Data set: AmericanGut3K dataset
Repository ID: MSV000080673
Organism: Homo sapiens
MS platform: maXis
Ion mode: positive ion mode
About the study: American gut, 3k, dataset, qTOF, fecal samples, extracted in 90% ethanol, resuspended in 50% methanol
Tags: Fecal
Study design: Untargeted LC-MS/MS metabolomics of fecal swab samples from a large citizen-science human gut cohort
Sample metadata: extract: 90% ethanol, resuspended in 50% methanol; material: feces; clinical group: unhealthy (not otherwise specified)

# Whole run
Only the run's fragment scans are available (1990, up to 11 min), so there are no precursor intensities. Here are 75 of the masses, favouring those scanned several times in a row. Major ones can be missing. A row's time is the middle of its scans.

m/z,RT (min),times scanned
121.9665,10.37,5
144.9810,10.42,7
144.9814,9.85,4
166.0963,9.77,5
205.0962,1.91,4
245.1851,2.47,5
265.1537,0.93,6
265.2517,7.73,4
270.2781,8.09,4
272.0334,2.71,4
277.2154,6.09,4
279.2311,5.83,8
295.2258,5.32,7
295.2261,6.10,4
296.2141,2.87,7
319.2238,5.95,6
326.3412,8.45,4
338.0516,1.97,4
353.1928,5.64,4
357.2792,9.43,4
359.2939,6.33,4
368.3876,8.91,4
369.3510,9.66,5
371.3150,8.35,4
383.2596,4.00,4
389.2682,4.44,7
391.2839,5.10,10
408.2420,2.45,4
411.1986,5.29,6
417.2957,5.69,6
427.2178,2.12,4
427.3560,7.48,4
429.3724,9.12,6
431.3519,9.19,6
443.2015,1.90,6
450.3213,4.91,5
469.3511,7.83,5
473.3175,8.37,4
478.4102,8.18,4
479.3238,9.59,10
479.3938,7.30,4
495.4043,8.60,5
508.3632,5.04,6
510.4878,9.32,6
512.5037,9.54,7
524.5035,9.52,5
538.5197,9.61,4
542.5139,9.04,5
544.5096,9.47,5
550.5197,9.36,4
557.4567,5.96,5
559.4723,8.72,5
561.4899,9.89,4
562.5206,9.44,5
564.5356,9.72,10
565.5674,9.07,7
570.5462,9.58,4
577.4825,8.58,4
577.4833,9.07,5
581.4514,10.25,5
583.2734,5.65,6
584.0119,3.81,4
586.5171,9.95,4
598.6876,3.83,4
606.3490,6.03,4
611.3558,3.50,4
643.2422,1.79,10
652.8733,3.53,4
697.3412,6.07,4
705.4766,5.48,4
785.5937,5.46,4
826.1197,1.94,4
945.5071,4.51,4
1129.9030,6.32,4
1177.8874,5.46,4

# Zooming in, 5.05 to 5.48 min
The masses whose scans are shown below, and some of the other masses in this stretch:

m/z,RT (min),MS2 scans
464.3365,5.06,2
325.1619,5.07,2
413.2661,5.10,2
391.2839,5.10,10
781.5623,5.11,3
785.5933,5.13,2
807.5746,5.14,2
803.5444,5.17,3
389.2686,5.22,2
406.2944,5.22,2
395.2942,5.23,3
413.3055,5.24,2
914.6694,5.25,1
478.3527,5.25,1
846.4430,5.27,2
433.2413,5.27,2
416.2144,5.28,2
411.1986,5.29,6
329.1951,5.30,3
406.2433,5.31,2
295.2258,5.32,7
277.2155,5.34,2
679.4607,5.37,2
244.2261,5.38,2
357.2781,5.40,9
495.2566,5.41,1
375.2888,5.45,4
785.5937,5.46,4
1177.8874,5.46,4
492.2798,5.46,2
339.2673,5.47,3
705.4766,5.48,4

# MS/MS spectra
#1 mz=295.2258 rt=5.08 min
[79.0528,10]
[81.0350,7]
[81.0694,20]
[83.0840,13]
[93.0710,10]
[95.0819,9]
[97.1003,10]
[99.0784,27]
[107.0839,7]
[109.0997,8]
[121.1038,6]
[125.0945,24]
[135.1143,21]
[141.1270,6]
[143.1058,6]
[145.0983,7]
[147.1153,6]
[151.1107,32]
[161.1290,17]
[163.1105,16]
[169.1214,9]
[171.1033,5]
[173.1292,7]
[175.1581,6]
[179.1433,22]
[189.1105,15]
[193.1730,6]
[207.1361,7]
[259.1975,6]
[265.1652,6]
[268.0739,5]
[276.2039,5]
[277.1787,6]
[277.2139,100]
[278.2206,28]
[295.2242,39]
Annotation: Fragment formulas: 277.2139 C18H29O2+, 179.1433 C12H19O+, 163.1105 C11H15O+, 151.1107 C10H15O+, 125.0945 C8H13O+, 81.0694 C6H9+. Composition C18H31O3+; not identified further.

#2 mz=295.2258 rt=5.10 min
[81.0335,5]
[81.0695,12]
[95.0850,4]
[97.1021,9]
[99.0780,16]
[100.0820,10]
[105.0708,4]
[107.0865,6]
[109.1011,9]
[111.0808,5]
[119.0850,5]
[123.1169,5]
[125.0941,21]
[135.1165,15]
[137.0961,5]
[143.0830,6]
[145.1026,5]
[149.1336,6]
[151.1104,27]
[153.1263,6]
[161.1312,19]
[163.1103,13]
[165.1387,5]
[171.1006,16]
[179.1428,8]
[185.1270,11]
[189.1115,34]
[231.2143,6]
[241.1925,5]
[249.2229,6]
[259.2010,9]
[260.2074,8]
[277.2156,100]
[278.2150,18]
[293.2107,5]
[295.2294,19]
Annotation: Assigned product ions: 277.2156 C18H29O2+, 151.1104 C10H15O+, 125.0941 C8H13O+. Composition C18H31O3+; not identified further.

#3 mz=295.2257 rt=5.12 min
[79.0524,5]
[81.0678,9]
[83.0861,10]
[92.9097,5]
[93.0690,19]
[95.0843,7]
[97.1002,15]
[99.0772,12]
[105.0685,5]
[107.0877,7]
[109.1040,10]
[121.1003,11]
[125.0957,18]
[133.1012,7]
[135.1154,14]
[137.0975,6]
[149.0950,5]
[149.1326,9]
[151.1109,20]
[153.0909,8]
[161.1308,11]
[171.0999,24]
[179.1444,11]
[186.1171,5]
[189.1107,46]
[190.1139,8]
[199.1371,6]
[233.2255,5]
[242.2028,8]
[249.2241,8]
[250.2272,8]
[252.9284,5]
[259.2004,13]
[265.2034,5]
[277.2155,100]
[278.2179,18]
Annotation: Fragments: 277.2155 C18H29O2+, 171.0999 C9H15O3+, 151.1109 C10H15O+, 93.0690 C7H9+. Composition C18H31O3+; not identified further.

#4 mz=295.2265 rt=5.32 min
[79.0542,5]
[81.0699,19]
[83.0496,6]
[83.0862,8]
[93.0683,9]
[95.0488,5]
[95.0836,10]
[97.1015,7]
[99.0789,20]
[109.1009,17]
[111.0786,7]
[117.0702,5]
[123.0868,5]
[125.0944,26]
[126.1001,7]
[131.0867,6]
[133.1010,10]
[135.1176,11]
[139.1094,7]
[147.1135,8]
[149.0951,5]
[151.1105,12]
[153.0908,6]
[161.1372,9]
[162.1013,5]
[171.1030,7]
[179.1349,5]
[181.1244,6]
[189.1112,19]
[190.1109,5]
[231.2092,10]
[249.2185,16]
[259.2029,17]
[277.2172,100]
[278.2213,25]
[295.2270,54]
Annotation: Neutral losses: 2 H2O to 259.2029. Fragments: 259.2029 C18H27O+, 249.2185 C17H29O+, 125.0944 C8H13O+, 109.1009 C8H13+, 99.0789 C6H11O+, 81.0699 C6H9+. Composition C18H31O3+; not identified further.

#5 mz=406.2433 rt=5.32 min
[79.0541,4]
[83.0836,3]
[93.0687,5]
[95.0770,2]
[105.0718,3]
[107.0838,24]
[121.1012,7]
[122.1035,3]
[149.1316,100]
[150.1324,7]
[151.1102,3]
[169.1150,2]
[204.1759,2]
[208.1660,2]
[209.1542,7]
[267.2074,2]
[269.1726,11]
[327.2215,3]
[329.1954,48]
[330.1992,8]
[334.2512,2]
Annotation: Fragments: 329.1954 C17H29O6+, 269.1726 C15H25O4+, 149.1316 C11H17+, 107.0838 C8H11+. C19H36NO8+; most likely C19H32O8 as [M+NH4]+. No structure assigned.

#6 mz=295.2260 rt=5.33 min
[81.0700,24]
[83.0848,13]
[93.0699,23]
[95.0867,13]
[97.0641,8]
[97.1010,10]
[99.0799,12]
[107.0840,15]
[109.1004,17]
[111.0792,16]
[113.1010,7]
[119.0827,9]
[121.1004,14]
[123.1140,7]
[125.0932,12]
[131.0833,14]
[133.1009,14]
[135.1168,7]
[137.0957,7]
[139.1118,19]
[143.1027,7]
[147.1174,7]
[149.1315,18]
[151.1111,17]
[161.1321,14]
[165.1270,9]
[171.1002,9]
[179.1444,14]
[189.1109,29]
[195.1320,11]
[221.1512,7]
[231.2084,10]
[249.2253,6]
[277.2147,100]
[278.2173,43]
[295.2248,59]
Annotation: Assigned ions: 277.2147 C18H29O2+, 139.1118 C9H15O+, 93.0699 C7H9+, 81.0700 C6H9+. Composition C18H31O3+; not identified further.

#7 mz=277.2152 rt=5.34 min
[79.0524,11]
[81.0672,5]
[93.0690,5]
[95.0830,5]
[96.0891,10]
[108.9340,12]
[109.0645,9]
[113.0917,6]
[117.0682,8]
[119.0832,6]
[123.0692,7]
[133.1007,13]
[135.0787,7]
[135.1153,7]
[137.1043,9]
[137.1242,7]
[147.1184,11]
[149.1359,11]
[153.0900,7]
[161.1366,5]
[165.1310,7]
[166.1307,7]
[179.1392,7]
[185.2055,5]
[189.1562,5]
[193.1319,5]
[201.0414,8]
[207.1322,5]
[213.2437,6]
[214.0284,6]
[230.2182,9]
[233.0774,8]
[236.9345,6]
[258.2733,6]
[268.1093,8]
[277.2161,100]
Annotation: Assigned ions: 133.1007 C10H13+, 117.0682 C9H9+, 109.0645 C7H9O+, 79.0524 C6H7+. Ion formula probably C18H29O2+.

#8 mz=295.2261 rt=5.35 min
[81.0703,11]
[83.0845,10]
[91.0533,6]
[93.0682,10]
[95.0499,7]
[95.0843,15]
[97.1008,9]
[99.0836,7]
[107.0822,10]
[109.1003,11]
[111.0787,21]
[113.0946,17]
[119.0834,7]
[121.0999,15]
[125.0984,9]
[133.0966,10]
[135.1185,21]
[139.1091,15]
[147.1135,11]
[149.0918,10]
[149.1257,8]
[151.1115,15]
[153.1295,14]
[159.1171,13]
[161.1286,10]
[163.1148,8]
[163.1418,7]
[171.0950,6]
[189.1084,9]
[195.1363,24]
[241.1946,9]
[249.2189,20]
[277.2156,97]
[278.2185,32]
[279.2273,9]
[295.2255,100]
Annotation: Fragments: 277.2156 C18H29O2+, 195.1363 C12H19O2+. Composition C18H31O3+; not identified further.

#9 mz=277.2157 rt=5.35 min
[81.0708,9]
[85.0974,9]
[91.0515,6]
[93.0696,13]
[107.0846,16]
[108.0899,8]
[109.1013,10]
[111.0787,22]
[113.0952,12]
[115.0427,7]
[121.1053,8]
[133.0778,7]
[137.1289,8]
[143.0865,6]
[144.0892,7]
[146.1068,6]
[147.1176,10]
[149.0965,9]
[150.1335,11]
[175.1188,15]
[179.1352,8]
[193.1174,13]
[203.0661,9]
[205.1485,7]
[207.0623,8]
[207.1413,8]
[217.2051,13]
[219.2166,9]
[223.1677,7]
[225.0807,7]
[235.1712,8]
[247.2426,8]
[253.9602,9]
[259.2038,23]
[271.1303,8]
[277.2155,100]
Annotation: Neutral losses: H2O to 259.2038. Fragments: 259.2038 C18H27O+, 113.0952 C7H13O+, 111.0787 C7H11O+, 109.1013 C8H13+, 107.0846 C8H11+, 93.0696 C7H9+. Composition C18H29O2+; not identified further.

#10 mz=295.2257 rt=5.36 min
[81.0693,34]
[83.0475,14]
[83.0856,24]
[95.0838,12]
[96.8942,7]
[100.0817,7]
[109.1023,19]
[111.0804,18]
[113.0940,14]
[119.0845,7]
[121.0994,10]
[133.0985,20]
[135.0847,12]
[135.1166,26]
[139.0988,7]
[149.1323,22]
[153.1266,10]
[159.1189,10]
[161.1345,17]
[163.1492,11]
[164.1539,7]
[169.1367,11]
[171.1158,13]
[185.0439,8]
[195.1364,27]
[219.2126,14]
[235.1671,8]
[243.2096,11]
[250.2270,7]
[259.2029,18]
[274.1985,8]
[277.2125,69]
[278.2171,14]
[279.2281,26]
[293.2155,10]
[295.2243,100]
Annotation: Assigned product ions: 277.2125 C18H29O2+, 81.0693 C6H9+. Composition C18H31O3+; not identified further.

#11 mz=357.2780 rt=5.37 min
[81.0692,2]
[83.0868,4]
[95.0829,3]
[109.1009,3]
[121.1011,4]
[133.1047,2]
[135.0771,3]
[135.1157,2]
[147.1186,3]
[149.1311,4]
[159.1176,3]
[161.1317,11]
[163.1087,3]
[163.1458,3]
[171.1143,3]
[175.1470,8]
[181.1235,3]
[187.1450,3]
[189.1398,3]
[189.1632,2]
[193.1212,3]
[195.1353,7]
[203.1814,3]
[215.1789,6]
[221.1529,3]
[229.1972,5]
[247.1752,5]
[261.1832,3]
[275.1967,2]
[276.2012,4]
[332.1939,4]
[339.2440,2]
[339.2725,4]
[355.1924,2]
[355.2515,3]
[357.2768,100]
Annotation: Composition C24H37O2+; not identified further.

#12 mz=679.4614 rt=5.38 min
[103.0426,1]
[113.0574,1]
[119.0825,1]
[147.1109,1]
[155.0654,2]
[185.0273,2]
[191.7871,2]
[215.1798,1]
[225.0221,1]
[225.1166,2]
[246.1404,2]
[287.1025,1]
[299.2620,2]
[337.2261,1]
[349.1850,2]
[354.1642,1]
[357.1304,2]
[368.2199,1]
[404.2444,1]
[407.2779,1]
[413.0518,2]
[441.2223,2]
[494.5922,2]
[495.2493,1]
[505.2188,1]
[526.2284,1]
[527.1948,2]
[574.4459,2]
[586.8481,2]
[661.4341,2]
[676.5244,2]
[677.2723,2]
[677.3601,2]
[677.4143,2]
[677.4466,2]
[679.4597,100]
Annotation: Ion formula probably C33H68NaO12+. Another ion of the same compound would help confirm this.

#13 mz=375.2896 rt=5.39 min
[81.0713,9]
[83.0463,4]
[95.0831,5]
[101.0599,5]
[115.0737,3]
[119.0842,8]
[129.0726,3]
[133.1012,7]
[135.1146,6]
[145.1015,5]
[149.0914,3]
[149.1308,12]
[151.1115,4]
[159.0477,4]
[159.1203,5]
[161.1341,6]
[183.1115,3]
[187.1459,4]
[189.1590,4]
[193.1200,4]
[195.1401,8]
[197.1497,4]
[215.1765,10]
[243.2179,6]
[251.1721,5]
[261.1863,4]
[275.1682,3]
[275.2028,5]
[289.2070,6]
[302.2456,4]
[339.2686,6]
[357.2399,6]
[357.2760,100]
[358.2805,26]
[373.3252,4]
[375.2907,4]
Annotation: Composition C24H39O3+; not identified further.

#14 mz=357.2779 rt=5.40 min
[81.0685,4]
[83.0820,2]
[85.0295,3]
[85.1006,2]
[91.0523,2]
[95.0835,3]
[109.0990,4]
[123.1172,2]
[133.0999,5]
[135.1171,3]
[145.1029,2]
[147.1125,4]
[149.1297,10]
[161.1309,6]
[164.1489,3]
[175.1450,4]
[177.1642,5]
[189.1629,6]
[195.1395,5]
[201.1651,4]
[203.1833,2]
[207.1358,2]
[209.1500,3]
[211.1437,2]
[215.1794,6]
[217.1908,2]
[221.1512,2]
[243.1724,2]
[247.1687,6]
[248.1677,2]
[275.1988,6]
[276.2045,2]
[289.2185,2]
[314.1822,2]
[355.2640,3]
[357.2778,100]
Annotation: Fragments: 275.1988 C18H27O2+, 161.1309 C12H17+. Ion formula probably C24H37O2+.

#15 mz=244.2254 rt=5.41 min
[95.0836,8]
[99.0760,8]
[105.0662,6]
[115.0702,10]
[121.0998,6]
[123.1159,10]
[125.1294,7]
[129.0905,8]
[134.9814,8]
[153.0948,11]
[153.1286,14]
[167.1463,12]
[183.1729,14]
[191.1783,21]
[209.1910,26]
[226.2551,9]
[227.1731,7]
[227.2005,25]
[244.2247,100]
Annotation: Fragment formulas: 227.2005 C14H27O2+, 191.1783 C14H23+. Ion formula probably C14H30NO2+.

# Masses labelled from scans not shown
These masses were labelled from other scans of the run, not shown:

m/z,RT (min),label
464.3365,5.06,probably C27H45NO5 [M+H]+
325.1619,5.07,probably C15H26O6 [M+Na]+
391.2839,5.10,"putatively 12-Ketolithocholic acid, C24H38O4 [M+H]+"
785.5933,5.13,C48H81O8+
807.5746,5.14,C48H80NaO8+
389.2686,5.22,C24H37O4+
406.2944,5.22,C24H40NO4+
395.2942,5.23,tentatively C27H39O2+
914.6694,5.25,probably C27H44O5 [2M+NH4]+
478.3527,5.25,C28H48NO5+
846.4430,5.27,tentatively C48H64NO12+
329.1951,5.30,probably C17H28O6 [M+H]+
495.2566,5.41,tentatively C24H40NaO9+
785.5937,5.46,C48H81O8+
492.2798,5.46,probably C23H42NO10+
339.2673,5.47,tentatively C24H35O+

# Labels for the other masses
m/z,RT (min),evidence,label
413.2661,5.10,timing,probably [M+Na]+ of the molecule that gives 391.2839 (putatively 12-Ketolithocholic acid)
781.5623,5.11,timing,probably [2M+H]+ of the molecule that gives 391.2839 (putatively 12-Ketolithocholic acid)
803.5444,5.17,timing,probably [2M+Na]+ of the molecule that gives 391.2839 (putatively 12-Ketolithocholic acid)
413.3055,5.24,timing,probably [M+H-2H2O]+ of the molecule that gives 914.6694 (C27H44O5)
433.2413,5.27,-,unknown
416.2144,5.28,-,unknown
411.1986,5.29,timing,probably [M+Na]+ of the molecule that gives 406.2433 (C19H32O8)
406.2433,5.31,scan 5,probably C19H32O8 [M+NH4]+
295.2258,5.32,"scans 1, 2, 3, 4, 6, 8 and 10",C18H31O3+
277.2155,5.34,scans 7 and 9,tentatively C18H29O2+
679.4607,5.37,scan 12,tentatively C33H68NaO12+
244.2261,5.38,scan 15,tentatively C14H30NO2+
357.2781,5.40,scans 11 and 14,probably C24H37O2+
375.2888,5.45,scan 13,C24H39O3+
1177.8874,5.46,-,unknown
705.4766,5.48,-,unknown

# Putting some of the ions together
- At 5.10 min, 4 masses probably come from one molecule, putatively 12-Ketolithocholic acid (C24H38O4): 391.2839 [M+H]+, 413.2661 [M+Na]+, 781.5623 [2M+H]+ and 803.5444 [2M+Na]+.
- At 5.25 min, 2 masses probably come from one molecule, C27H44O5: 914.6694 [2M+NH4]+ and 413.3055 [M+H-2H2O]+.
- At 5.31 min, 2 masses probably come from one molecule, C19H32O8: 406.2433 [M+NH4]+ and 411.1986 [M+Na]+.